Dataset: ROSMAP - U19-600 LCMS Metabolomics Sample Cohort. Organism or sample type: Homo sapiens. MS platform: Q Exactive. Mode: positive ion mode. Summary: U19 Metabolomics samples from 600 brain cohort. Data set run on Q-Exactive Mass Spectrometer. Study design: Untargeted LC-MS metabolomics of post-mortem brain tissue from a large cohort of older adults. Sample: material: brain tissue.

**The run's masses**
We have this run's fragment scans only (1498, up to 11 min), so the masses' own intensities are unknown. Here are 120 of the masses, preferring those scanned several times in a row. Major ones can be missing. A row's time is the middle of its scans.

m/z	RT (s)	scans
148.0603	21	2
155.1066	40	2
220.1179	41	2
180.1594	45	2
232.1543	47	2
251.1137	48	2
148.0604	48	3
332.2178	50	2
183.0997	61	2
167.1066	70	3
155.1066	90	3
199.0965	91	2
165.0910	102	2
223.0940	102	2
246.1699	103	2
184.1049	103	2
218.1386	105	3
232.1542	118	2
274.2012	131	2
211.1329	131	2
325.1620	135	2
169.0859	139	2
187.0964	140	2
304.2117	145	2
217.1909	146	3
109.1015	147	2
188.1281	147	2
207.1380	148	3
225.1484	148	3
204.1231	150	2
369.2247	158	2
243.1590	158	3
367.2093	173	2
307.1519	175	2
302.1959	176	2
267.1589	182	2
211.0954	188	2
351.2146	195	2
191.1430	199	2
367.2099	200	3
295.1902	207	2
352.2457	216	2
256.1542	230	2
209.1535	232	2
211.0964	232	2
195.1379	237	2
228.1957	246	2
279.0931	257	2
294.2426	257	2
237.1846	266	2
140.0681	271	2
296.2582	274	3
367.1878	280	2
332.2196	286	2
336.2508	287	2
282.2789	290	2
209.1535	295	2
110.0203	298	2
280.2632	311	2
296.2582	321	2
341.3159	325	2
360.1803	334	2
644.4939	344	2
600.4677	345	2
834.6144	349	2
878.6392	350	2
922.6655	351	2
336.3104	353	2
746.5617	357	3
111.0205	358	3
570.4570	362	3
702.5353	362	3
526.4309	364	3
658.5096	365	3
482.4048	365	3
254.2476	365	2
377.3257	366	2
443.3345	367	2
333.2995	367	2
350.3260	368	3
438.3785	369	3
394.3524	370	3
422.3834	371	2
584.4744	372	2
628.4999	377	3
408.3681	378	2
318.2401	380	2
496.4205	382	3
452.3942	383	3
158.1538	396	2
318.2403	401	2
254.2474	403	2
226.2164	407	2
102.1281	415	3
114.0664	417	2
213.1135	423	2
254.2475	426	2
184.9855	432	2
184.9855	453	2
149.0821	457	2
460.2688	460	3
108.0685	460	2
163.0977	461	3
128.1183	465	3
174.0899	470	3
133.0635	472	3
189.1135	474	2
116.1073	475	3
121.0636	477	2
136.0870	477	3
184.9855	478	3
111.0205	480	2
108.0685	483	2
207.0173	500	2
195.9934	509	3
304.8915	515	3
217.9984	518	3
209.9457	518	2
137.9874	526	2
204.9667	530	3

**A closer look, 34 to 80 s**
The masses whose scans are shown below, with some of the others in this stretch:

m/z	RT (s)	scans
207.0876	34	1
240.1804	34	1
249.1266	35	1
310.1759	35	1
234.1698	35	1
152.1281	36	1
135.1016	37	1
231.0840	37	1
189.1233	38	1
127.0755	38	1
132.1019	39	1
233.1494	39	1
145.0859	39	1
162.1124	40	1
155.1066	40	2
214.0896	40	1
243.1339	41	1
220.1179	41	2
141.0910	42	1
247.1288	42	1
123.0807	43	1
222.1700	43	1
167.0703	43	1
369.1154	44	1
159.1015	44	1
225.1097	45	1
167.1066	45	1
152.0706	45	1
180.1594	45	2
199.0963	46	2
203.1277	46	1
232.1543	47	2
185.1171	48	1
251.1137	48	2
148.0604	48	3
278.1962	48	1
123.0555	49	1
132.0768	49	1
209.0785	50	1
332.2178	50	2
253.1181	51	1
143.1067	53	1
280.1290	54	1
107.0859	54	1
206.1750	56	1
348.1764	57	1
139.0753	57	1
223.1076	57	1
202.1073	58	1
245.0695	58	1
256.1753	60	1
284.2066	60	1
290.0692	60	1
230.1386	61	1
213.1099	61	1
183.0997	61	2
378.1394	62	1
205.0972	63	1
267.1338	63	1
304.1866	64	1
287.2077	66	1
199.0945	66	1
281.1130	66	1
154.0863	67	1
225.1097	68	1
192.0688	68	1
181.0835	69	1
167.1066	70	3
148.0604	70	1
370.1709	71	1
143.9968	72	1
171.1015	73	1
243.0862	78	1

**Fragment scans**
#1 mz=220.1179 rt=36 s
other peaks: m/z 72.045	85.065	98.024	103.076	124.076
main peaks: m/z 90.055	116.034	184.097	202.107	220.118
Level 2: pantothenic acid | C9H17NO5 | [M+H]+ | CC(C)(CO)C(O)C(=O)NCCC(=O)O Regioisomers cannot be ruled out by MS2. (Organic oxygen compounds / Organooxygen compounds).
Peak formulas, by exact mass: m/z 220.118 precursor; m/z 202.107 C9H16NO4+ (H2O lost); m/z 184.097 C9H14NO3+ (2 H2O lost); m/z 124.076 C7H10NO+; m/z 116.034 C4H6NO3+ (*C(=O)NCCC(=O)O); m/z 103.076 C5H11O2+ (*C(O)C(C)(C)CO); m/z 98.024 C4H4NO2+; m/z 90.055 C3H8NO2+; m/z 85.065 C5H9O+; m/z 72.045 C3H6NO+

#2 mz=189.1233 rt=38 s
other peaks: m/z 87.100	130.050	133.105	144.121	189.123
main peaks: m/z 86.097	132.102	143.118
Ion C8H17N2O3+, likely [M+H]+ of C8H16N2O3; structure open. Class: Carboxylic acids and derivatives.
Ranked candidates for C8H16N2O3 [M+H]+: Gly-Ile, CCC(C)C(NC(=O)CN)C(=O)O 0.15; Gly-Leu, CC(C)CC(NC(=O)CN)C(=O)O 0.12; none of these 0.73
Peak formulas, by exact mass: m/z 189.123 precursor; m/z 143.118 C7H15N2O+ (CH2O2 lost); m/z 132.102 C6H14NO2+ (C2H3NO lost); m/z 86.097 C5H12N+

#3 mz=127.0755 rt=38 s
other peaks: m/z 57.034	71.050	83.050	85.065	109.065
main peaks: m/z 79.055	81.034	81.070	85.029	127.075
Composition C7H11O2+; not identified further.
Peak formulas, by exact mass: m/z 127.075 precursor; m/z 109.065 C7H9O+ (H2O lost); m/z 85.065 C5H9O+ (C2H2O lost); m/z 85.029 C4H5O2+ (C3H6 lost); m/z 83.050 C5H7O+ (C2H4O lost); m/z 81.070 C6H9+ (CH2O2 lost); m/z 81.034 C5H5O+ (C2H6O lost); m/z 79.055 C6H7+ (CH4O2 lost); m/z 71.050 C4H7O+ (C3H4O lost); m/z 57.034 C3H5O+ (C4H6O lost)

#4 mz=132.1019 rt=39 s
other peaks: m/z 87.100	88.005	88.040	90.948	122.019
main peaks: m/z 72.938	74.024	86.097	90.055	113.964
Ion C6H14NO2+, likely [M+H]+ of C6H13NO2; structure open. Class: Carboxylic acids and derivatives.
Ranked candidates for C6H13NO2 [M+H]+: 2-(propan-2-ylamino)propanoic acid, CC(C)NC(C)C(=O)O 0.10; Leucine, CC(C)CC(N)C(=O)O 0.07; none of these 0.83
Peak formulas, by exact mass: m/z 90.055 C3H8NO2+ (C3H6 lost); m/z 88.040 C3H6NO2+ (C3H8 lost); m/z 86.097 C5H12N+ (CH2O2 lost); m/z 74.024 C2H4NO2+ (C4H10 lost)

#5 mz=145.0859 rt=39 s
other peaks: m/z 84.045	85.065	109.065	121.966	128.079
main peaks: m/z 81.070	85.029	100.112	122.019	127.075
Ion C7H13O3+, likely [M+H]+ of C7H12O3; structure open.
Ranked candidates for C7H12O3 [M+H]+: 3-(oxolan-2-yl)propanoic acid, O=C(O)CCC1CCCO1 0.06; 5-(2-hydroxypropyl)oxolan-2-one, CC(O)CC1CCC(=O)O1 0.04; none of these 0.90
Peak formulas, by exact mass: m/z 127.075 C7H11O2+ (H2O lost); m/z 109.065 C7H9O+ (2 H2O lost); m/z 85.065 C5H9O+ (C2H4O2 lost); m/z 85.029 C4H5O2+ (C3H8O lost); m/z 81.070 C6H9+ (CH2O2 + H2O lost)

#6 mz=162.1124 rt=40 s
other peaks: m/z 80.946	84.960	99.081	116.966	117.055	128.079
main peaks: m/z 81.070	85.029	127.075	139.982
Comes out with scan 5, and the two masses fit one molecule, C7H12O3, as [M+H]+ there and [M+NH4]+ here. That would make the ion C7H16NO3+.
Peak formulas, by exact mass: m/z 127.075 C7H11O2+ (H2O + NH3 lost); m/z 117.055 C5H9O3+ (C2H7N lost); m/z 99.081 C6H11O+ (CH5NO2 lost); m/z 85.029 C4H5O2+; m/z 81.070 C6H9+

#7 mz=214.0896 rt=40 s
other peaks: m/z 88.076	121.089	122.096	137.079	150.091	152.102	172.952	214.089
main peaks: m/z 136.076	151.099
Ion C10H16NO2S+, likely [M+H]+ of C10H15NO2S; structure open. Class: Pyridines and derivatives.
Ranked candidates for C10H15NO2S [M+H]+: 4-methoxy-3,5-dimethyl-2-(methylsulfinylmethyl)pyridine, COc1c(C)cnc(CS(C)=O)c1C 0.15; none of these 0.85
Peak formulas, by exact mass: m/z 214.089 precursor; m/z 151.099 C9H13NO+•; m/z 136.076 C8H10NO+ (C2H6OS lost)

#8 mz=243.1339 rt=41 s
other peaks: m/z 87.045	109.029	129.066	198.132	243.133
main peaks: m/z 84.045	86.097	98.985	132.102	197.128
Composition C11H19N2O4+; not identified further. Class: Carboxylic acids and derivatives.
Peak formulas, by exact mass: m/z 243.133 precursor; m/z 197.128 C10H17N2O2+ (CH2O2 lost); m/z 132.102 C6H14NO2+; m/z 129.066 C5H9N2O2+; m/z 109.029 C6H5O2+; m/z 87.045 C4H7O2+; m/z 86.097 C5H12N+; m/z 84.045 C4H6NO+

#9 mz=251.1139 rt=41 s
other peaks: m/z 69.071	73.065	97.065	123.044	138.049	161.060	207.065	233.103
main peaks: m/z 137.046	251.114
Ion C11H15N4O3+, likely [M+H]+ of C11H14N4O3; structure open.
Ranked candidates for C11H14N4O3 [M+H]+: O=C(O)CCCCCn1cnc2c(=O)[nH]cnc21 (in silico) 0.18; Aristeromycin M, CC1CC(n2cnc3c(=O)[nH]cnc32)C(O)C1O 0.06; none of these 0.76
Peak formulas, by exact mass: m/z 251.114 precursor; m/z 137.046 C5H5N4O+; m/z 97.065 C6H9O+; m/z 73.065 C4H9O+; m/z 69.071 C5H9+

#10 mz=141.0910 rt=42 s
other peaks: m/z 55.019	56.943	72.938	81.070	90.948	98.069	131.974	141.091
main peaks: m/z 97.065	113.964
Composition C8H13O2+; not identified further.
Ranked candidates for C8H12O2 [M+H]+: ethenyl hex-2-enoate, C=COC(=O)C=CCCC 0.23; 6-ethenoxyhex-1-en-3-one, C=COCCCC(=O)C=C 0.07; CCCC=CC(=O)CC=O (in silico) 0.05; 5-oxooct-6-enal, CC=CC(=O)CCCC=O 0.04; ethenyl 4-methylpent-2-enoate, C=COC(=O)C=CC(C)C 0.04; none of these 0.57
Peak formulas, by exact mass: m/z 141.091 precursor; m/z 97.065 C6H9O+ (C2H4O lost); m/z 55.019 C3H3O+ (C5H10O lost)

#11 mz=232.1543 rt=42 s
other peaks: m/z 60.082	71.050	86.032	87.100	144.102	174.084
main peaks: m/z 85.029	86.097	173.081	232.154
[M+H]+ of CAR 4:0, C11H21NO4; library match, given at the level the spectrum supports. Branching and the place of the chain on the backbone are not determined. Compound class: acylcarnitine.
Peak formulas, by exact mass: m/z 232.154 precursor; m/z 173.081 C8H13O4+ (C3H9N lost); m/z 144.102 C7H14NO2+ (C4H8O2 lost); m/z 85.029 C4H5O2+; m/z 71.050 C4H7O+; m/z 60.082 C3H10N+

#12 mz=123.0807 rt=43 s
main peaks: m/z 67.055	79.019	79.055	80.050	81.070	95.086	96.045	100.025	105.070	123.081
Composition C8H11O+; not identified further. Possibly formed in the source.
Peak formulas, by exact mass: m/z 123.081 precursor; m/z 105.070 C8H9+ (H2O lost); m/z 95.086 C7H11+ (CO lost); m/z 81.070 C6H9+ (C2H2O lost); m/z 79.055 C6H7+ (C2H4O lost); m/z 79.019 C5H3O+ (C3H8 lost); m/z 67.055 C5H7+ (C3H4O lost)

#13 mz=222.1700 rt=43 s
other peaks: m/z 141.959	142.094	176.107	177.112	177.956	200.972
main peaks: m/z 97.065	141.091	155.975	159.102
Ion C10H24NO4+, likely [M+NH4]+ of C10H20O4; structure open.
Peak formulas, by exact mass: m/z 177.112 C8H17O4+ (C2H7N lost); m/z 159.102 C8H15O3+; m/z 141.091 C8H13O2+; m/z 97.065 C6H9O+

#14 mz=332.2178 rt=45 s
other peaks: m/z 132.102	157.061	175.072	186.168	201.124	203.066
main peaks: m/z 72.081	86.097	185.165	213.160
Ion C15H30N3O5+, likely [M+H]+ of C15H29N3O5; structure open.
Ranked candidates for C15H29N3O5 [M+H]+: Leu-Val-Thr, CC(C)CC(N)C(=O)NC(C(=O)NC(C(=O)O)C(C)O)C(C)C 0.09; Ile-Val-Thr, CCC(C)C(N)C(=O)NC(C(=O)NC(C(=O)O)C(C)O)C(C)C 0.03; none of these 0.88
Peak formulas, by exact mass: m/z 213.160 C11H21N2O2+; m/z 203.066 C7H11N2O5+; m/z 201.124 C9H17N2O3+; m/z 185.165 C10H21N2O+; m/z 175.072 C6H11N2O4+; m/z 157.061 C6H9N2O3+; m/z 132.102 C6H14NO2+; m/z 86.097 C5H12N+; m/z 72.081 C4H10N+

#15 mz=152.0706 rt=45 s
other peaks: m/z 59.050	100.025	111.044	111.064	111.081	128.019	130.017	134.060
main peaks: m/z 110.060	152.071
Acetaminophen, CC(=O)Nc1ccc(O)cc1; C8H9NO2, [M+H]+. No standard was run. Class: Phenols.
Ranked candidates for C8H9NO2 [M+H]+: Acetaminophen, CC(=O)Nc1ccc(O)cc1 0.94; none of these 0.06
Peak formulas, by exact mass: m/z 152.071 precursor; m/z 110.060 C6H8NO+ (C2H2O lost)

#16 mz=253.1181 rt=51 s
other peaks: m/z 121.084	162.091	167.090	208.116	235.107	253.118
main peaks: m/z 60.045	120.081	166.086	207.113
Neutral formula C12H16N2O4 ([M+H]+); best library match Ser-phe, SMILES C(=O)(O)C(Cc1ccccc1)NC(=O)C(N)CO. (Organic acids and derivatives / Carboxylic acids and derivatives).
Peak formulas, by exact mass: m/z 253.118 precursor; m/z 235.107 C12H15N2O3+ (H2O lost); m/z 207.113 C11H15N2O2+ (CH2O2 lost); m/z 166.086 C9H12NO2+ (*NC(Cc1ccccc1)C(=O)O); m/z 162.091 C10H12NO+ (C2H5NO3 lost); m/z 120.081 C8H10N+ phenylalanine immonium; m/z 60.045 C2H6NO+

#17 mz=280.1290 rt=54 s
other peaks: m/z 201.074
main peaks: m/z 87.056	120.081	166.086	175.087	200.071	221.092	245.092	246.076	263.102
Neutral formula C13H17N3O4 ([M+H]+); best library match asparaginyl-phenylalanine, SMILES NC(=O)CC(N)C(=O)NC(Cc1ccccc1)C(=O)O. Class: Organic acids and derivatives / Carboxylic acids and derivatives.
Peak formulas, by exact mass: m/z 263.102 C13H15N2O4+ (NH3 lost); m/z 245.092 C13H13N2O3+ (H2O + NH3 lost); m/z 221.092 C11H13N2O3+ (*C(N)C(=O)NC(Cc1ccccc1)C(=O)O); m/z 200.071 C12H10NO2+; m/z 175.087 C10H11N2O+; m/z 166.086 C9H12NO2+ (*NC(Cc1ccccc1)C(=O)O); m/z 120.081 C8H10N+ phenylalanine immonium; m/z 87.056 C3H7N2O+

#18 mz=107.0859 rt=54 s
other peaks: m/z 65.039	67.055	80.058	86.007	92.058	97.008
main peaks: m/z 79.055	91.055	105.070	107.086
Composition C8H11+; not identified further.
Ranked candidates for C8H12O [M+H-H2O]+: 2,5-dimethylcyclohexa-2,4-dien-1-ol, CC1=CC=C(C)C(O)C1 0.07; 1,5-dimethylcyclohexa-2,4-dien-1-ol, CC1=CC=CC(C)(O)C1 0.06; 1,4-dimethylcyclohexa-2,4-dien-1-ol, CC1=CCC(C)(O)C=C1 0.05; none of these 0.82
Peak formulas, by exact mass: m/z 107.086 precursor; m/z 91.055 C7H7+ (CH4 lost); m/z 79.055 C6H7+ (C2H4 lost); m/z 67.055 C5H7+ (C3H4 lost); m/z 65.039 C5H5+ (C3H6 lost)

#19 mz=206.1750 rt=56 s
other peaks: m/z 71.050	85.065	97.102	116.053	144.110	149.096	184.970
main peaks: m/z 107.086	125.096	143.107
Ion C10H24NO3+, likely [M+NH4]+ of C10H20O3; structure open.
Peak formulas, by exact mass: m/z 143.107 C8H15O2+; m/z 125.096 C8H13O+; m/z 107.086 C8H11+; m/z 97.102 C7H13+; m/z 85.065 C5H9O+; m/z 71.050 C4H7O+

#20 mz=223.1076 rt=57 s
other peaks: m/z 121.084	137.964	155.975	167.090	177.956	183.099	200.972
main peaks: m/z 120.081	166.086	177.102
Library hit: Glycyl-L-phenylalanine; C11H14N2O3; [M+H]+; NCC(=O)NC(Cc1ccccc1)C(=O)O. Class: Carboxylic acids and derivatives.
Peak formulas, by exact mass: m/z 177.102 C10H13N2O+ (CH2O2 lost); m/z 166.086 C9H12NO2+ (*NC(Cc1ccccc1)C(=O)O); m/z 120.081 C8H10N+ phenylalanine immonium

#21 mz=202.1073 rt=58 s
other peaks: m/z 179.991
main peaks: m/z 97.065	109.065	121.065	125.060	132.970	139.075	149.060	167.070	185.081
Composition C9H16NO4+; not identified further.
Peak formulas, by exact mass: m/z 185.081 C9H13O4+ (NH3 lost); m/z 167.070 C9H11O3+ (H2O + NH3 lost); m/z 149.060 C9H9O2+ (2 H2O + NH3 lost); m/z 139.075 C8H11O2+ (CH5NO2 lost); m/z 125.060 C7H9O2+ (C2H7NO2 lost); m/z 121.065 C8H9O+; m/z 109.065 C7H9O+ (C2H7NO3 lost); m/z 97.065 C6H9O+

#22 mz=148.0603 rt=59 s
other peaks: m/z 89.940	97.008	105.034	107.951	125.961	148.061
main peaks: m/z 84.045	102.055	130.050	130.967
glutamic acid, NC(CCC(=O)O)C(=O)O; C5H9NO4, [M+H]+. No standard was run. Class: Carboxylic acids and derivatives.
Ranked candidates for C5H9NO4 [M+H]+: glutamic acid, NC(CCC(=O)O)C(=O)O 0.94; none of these 0.06
Peak formulas, by exact mass: m/z 148.061 precursor; m/z 130.050 C5H8NO3+ (H2O lost); m/z 102.055 C4H8NO2+ (CH2O2 lost); m/z 84.045 C4H6NO+ (CH2O2 + H2O lost)

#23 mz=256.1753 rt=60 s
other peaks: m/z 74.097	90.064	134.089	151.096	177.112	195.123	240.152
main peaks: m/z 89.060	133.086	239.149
pentaethylene glycol, OCCOCCOCCOCCOCCO; C10H22O6, [M+NH4]+. No standard was run. Class: Organooxygen compounds.
Ranked candidates for C10H22O6 [M+NH4]+: pentaethylene glycol, OCCOCCOCCOCCOCCO 0.91; none of these 0.09
Peak formulas, by exact mass: m/z 239.149 C10H23O6+ (NH3 lost); m/z 195.123 C8H19O5+ (*OCCOCCOCCOCCO); m/z 177.112 C8H17O4+ (*CCOCCOCCOCCO); m/z 151.096 C6H15O4+ (*OCCOCCOCCO); m/z 133.086 C6H13O3+ (*CCOCCOCCO); m/z 89.060 C4H9O2+ (*CCOCCO)

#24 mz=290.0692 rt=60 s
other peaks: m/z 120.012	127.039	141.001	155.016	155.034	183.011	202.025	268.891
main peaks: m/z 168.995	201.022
Composition C11H16NO6S+; not identified further. Class: Carboxylic acids and derivatives.
Peak formulas, by exact mass: m/z 201.022 C8H9O4S+ (C3H7NO2 lost); m/z 168.995 C7H5O3S+; m/z 155.034 C7H7O4+; m/z 127.039 C6H7O3+

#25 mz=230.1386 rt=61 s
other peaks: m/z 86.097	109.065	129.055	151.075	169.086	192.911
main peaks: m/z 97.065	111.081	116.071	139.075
Composition C11H20NO4+; not identified further.
Peak formulas, by exact mass: m/z 169.086 C9H13O3+ (C2H7NO lost); m/z 151.075 C9H11O2+; m/z 139.075 C8H11O2+ (C3H9NO2 lost); m/z 129.055 C6H9O3+; m/z 116.071 C5H10NO2+; m/z 111.081 C7H11O+; m/z 109.065 C7H9O+; m/z 97.065 C6H9O+; m/z 86.097 C5H12N+

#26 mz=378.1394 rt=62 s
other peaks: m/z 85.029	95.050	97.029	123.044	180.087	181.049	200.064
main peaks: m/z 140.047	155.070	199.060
Glucosyringic acid, COc1cc(C(=O)O)cc(OC)c1OC1OC(CO)C(O)C(O)C1O or a close isomer (C15H20O10, [M+NH4]+). Class: Tannins.
Ranked candidates for C15H20O10 [M+NH4]+: Glucosyringic acid, COc1cc(C(=O)O)cc(OC)c1OC1OC(CO)C(O)C(O)C1O 0.40; Benzoic acid + 1O, 2MeO, O-Hex, COc1cc(C(=O)OC2OC(CO)C(O)C(O)C2O)cc(OC)c1O 0.12; none of these 0.48
Peak formulas, by exact mass: m/z 199.060 C9H11O5+; m/z 181.049 C9H9O4+; m/z 180.087 C6H14NO5+; m/z 155.070 C8H11O3+; m/z 140.047 C7H8O3+•; m/z 123.044 C7H7O2+; m/z 97.029 C5H5O2+; m/z 95.050 C6H7O+; m/z 85.029 C4H5O2+

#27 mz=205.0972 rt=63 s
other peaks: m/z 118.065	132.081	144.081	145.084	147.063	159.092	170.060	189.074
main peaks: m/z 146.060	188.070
Neutral formula C11H12N2O2 ([M+H]+); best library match Tryptophan, SMILES NC(Cc1c[nH]c2ccccc12)C(=O)O. Alternative with the same formula: O=C(O)CNCc1c[nH]c2ccccc12. Compound class: Organoheterocyclic compounds / Indoles and derivatives.
Peak formulas, by exact mass: m/z 188.070 C11H10NO2+ (NH3 lost); m/z 170.060 C11H8NO+ (H2O + NH3 lost); m/z 159.092 C10H11N2+ (CH2O2 lost); m/z 146.060 C9H8NO+ (C2H5NO lost); m/z 144.081 C10H10N+ (CH3NO2 lost); m/z 132.081 C9H10N+ (C2H3NO2 lost); m/z 118.065 C8H8N+ (C3H5NO2 lost)

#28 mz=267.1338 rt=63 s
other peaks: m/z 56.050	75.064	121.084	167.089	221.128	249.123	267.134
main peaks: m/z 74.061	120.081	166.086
[M+H]+, C13H18N2O4, CC(O)C(N)C(=O)NC(Cc1ccccc1)C(=O)O, H-Thr-Phe-OH [level 2] No standard was run, so an isomer is possible. Belongs to Organic acids and derivatives > Carboxylic acids and derivatives.
Peak formulas, by exact mass: m/z 267.134 precursor; m/z 249.123 C13H17N2O3+ (H2O lost); m/z 221.128 C12H17N2O2+ (CH2O2 lost); m/z 166.086 C9H12NO2+ (*NC(Cc1ccccc1)C(=O)O); m/z 120.081 C8H10N+ phenylalanine immonium; m/z 74.061 C3H8NO+; m/z 56.050 C3H6N+

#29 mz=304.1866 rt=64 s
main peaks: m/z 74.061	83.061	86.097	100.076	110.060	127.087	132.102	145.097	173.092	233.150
Ion C13H26N3O5+, likely [M+H]+ of C13H25N3O5; structure open. Class: Polypeptides.
Ranked candidates for C13H25N3O5 [M+H]+: Ala-Thr-Leu, CC(C)CC(NC(=O)C(NC(=O)C(C)N)C(C)O)C(=O)O 0.11; Thr-Ala-Leu, CC(C)CC(NC(=O)C(C)NC(=O)C(N)C(C)O)C(=O)O 0.06; Ala-Thr-Ile, CCC(C)C(NC(=O)C(NC(=O)C(C)N)C(C)O)C(=O)O 0.04; none of these 0.79
Peak formulas, by exact mass: m/z 233.150 C10H21N2O4+ (C3H5NO lost); m/z 173.092 C7H13N2O3+; m/z 145.097 C6H13N2O2+; m/z 132.102 C6H14NO2+; m/z 127.087 C6H11N2O+; m/z 110.060 C6H8NO+; m/z 100.076 C5H10NO+; m/z 86.097 C5H12N+; m/z 83.061 C4H7N2+; m/z 74.061 C3H8NO+

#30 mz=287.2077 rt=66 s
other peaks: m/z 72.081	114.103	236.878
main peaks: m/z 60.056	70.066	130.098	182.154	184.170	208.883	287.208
Ion C13H27N4O3+, likely [M+H]+ of C13H26N4O3; structure open. Class: Carboxylic acids and derivatives.
Peak formulas, by exact mass: m/z 287.208 precursor; m/z 184.170 C11H22NO+; m/z 182.154 C11H20NO+; m/z 130.098 C5H12N3O+; m/z 114.103 C5H12N3+; m/z 72.081 C4H10N+; m/z 70.066 C4H8N+

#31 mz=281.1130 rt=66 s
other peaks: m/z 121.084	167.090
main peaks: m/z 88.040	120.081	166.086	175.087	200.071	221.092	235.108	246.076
[M+H]+, C13H16N2O5, NC(CC(=O)O)C(=O)NC(Cc1ccccc1)C(=O)O, Asp-Phe [level 2]. Compound class: Organic acids and derivatives / Carboxylic acids and derivatives.
Peak formulas, by exact mass: m/z 246.076 C13H12NO4+ (H2O + NH3 lost); m/z 235.108 C12H15N2O3+ (CH2O2 lost); m/z 221.092 C11H13N2O3+ (*C(N)C(=O)NC(Cc1ccccc1)C(=O)O); m/z 200.071 C12H10NO2+; m/z 175.087 C10H11N2O+; m/z 166.086 C9H12NO2+ (*NC(Cc1ccccc1)C(=O)O); m/z 120.081 C8H10N+ phenylalanine immonium; m/z 88.040 C3H6NO2+

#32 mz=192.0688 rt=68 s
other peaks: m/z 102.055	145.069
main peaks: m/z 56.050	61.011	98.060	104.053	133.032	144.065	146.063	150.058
Putatively N-acetyl-dl-methionine (C7H13NO3S, [M+H]+): CSCCC(NC(C)=O)C(=O)O Could also be CCCC(=O)NC(CS)C(=O)O. Compound class: Carboxylic acids and derivatives.
Peak formulas, by exact mass: m/z 150.058 C5H12NO2S+ (C2H2O lost); m/z 146.063 C6H12NOS+ (CH2O2 lost); m/z 144.065 C6H10NO3+ (CH4S lost); m/z 133.032 C5H9O2S+ (C2H5NO lost); m/z 104.053 C4H10NS+ (C3H4O3 lost); m/z 102.055 C4H8NO2+ (C3H6OS lost); m/z 98.060 C5H8NO+ (C2H6O2S lost); m/z 61.011 C2H5S+; m/z 56.050 C3H6N+

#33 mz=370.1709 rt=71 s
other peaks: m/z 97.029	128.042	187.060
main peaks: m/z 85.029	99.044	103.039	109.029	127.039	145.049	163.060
Ion C14H28NO10+, likely [M+NH4]+ of C14H24O10; structure open. Class: Saccharolipids.
Ranked candidates for C14H24O10 [M+NH4]+: CCOC1OC(COC(=O)CC(C)(O)CC(=O)O)C(O)C(O)C1O 0.23; CCOC1OC(CO)C(OC(=O)CC(C)(O)CC(=O)O)C(O)C1O 0.07; none of these 0.70
Peak formulas, by exact mass: m/z 187.060 C8H11O5+; m/z 163.060 C6H11O5+; m/z 145.049 C6H9O4+; m/z 127.039 C6H7O3+; m/z 109.029 C6H5O2+; m/z 103.039 C4H7O3+; m/z 99.044 C5H7O2+; m/z 97.029 C5H5O2+; m/z 85.029 C4H5O2+

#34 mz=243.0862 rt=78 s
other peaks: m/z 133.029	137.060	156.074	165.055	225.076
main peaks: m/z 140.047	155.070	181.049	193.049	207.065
Ion C11H15O6+, likely [M+H]+ of C11H14O6; structure open. Class: Organooxygen compounds.
Ranked candidates for C11H14O6 [M+H]+: 2,3-dihydroxy-1-(4-hydroxy-3,5-dimethoxyphenyl)propan-1-one, COc1cc(C(=O)C(O)CO)cc(OC)c1O 0.48; methyl 2-hydroxy-2-(4-hydroxy-3,5-dimethoxyphenyl)acetate, COC(=O)C(O)c1cc(OC)c(O)c(OC)c1 0.04; none of these 0.48
Peak formulas, by exact mass: m/z 225.076 C11H13O5+ (H2O lost); m/z 207.065 C11H11O4+ (2 H2O lost); m/z 193.049 C10H9O4+; m/z 181.049 C9H9O4+ (C2H6O2 lost); m/z 165.055 C9H9O3+ (C2H6O3 lost); m/z 155.070 C8H11O3+ (C3H4O3 lost); m/z 140.047 C7H8O3+•; m/z 137.060 C8H9O2+; m/z 133.029 C8H5O2+

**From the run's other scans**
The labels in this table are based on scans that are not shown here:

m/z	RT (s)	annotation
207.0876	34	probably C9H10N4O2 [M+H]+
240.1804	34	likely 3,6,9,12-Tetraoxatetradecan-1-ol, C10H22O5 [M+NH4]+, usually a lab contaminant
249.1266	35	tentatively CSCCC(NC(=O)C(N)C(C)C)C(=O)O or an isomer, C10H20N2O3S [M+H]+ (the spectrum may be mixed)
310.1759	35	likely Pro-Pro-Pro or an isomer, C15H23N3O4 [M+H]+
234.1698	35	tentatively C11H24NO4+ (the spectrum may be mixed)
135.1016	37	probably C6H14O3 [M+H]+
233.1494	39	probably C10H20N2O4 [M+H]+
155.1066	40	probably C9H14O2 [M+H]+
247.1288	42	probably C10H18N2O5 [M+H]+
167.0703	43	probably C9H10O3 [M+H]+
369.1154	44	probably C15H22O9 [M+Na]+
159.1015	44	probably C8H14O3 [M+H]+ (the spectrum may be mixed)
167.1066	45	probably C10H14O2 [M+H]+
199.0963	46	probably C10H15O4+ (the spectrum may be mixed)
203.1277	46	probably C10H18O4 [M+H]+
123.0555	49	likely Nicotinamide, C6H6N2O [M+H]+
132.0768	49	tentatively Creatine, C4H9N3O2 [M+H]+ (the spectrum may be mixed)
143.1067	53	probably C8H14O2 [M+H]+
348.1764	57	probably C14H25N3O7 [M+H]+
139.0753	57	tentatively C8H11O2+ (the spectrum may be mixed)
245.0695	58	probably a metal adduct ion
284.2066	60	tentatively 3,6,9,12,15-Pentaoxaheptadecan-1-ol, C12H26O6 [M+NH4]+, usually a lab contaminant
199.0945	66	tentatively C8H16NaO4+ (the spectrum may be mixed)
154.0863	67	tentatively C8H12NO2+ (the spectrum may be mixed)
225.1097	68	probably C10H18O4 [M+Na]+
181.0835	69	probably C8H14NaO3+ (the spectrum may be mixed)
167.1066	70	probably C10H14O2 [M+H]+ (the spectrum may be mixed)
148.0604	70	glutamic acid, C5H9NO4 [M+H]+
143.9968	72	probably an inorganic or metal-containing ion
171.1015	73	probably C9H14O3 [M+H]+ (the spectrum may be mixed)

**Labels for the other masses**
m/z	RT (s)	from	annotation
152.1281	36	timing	probably [M+NH4]+ of the molecule that gives 135.1016 (C6H14O3)
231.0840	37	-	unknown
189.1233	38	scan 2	probably C8H16N2O3 [M+H]+
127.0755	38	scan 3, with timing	probably [M+H-H2O]+ of the molecule that gives 145.0859 (C7H12O3)
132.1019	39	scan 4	probably C6H13NO2 [M+H]+
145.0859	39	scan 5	probably C7H12O3 [M+H]+
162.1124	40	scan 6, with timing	probably [M+NH4]+ of the molecule that gives 145.0859 (C7H12O3)
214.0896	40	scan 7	probably C10H15NO2S [M+H]+
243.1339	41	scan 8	C11H19N2O4+
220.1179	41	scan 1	putatively pantothenic acid, C9H17NO5 [M+H]+
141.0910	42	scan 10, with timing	probably [M+H-H2O]+ of the molecule that gives 159.1015 (C8H14O3)
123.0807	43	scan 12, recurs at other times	C8H11O+ (perhaps background, or a peak's tail)
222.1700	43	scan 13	probably C10H20O4 [M+NH4]+
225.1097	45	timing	probably [M+Na]+ of the molecule that gives 203.1277 (C10H18O4)
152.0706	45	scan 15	Acetaminophen, C8H9NO2 [M+H]+
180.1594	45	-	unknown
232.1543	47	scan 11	putatively CAR 4:0, C11H21NO4 [M+H]+
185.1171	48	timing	probably [M+H-H2O]+ of the molecule that gives 203.1277 (C10H18O4)
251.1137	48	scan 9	probably C11H14N4O3 [M+H]+
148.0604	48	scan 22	glutamic acid, C5H9NO4 [M+H]+
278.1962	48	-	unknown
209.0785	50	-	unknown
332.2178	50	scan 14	probably C15H29N3O5 [M+H]+
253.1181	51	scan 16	putatively Ser-phe, C12H16N2O4 [M+H]+
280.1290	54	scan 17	putatively asparaginyl-phenylalanine, C13H17N3O4 [M+H]+
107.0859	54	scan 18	C8H11+
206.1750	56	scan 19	probably C10H20O3 [M+NH4]+
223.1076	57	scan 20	putatively Glycyl-L-phenylalanine, C11H14N2O3 [M+H]+
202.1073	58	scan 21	C9H16NO4+
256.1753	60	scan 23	pentaethylene glycol, C10H22O6 [M+NH4]+, usually a lab contaminant
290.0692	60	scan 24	C11H16NO6S+
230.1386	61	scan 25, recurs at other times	C11H20NO4+ (perhaps background, or a peak's tail)
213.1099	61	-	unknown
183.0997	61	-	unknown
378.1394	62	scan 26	Glucosyringic acid or an isomer, C15H20O10 [M+NH4]+
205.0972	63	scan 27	putatively Tryptophan or an isomer, C11H12N2O2 [M+H]+
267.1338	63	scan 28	putatively H-Thr-Phe-OH, C13H18N2O4 [M+H]+
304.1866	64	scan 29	probably C13H25N3O5 [M+H]+
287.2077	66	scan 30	probably C13H26N4O3 [M+H]+
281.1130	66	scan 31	putatively Asp-Phe, C13H16N2O5 [M+H]+
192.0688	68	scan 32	putatively N-acetyl-dl-methionine or an isomer, C7H13NO3S [M+H]+
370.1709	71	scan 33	probably C14H24O10 [M+NH4]+
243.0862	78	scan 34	probably C11H14O6 [M+H]+

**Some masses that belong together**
- At 37 s, 2 masses probably come from one molecule, C6H14O3: 135.1016 [M+H]+ and 152.1281 [M+NH4]+.
- At 39 s, 3 masses probably come from one molecule, C7H12O3: 145.0859 [M+H]+, 162.1124 [M+NH4]+ and 127.0755 [M+H-H2O]+.
- At 44 s, 2 masses probably come from one molecule, C8H14O3: 159.1015 [M+H]+ and 141.0910 [M+H-H2O]+.
- At 46 s, 3 masses probably come from one molecule, C10H18O4: 203.1277 [M+H]+, 225.1097 [M+Na]+ and 185.1171 [M+H-H2O]+.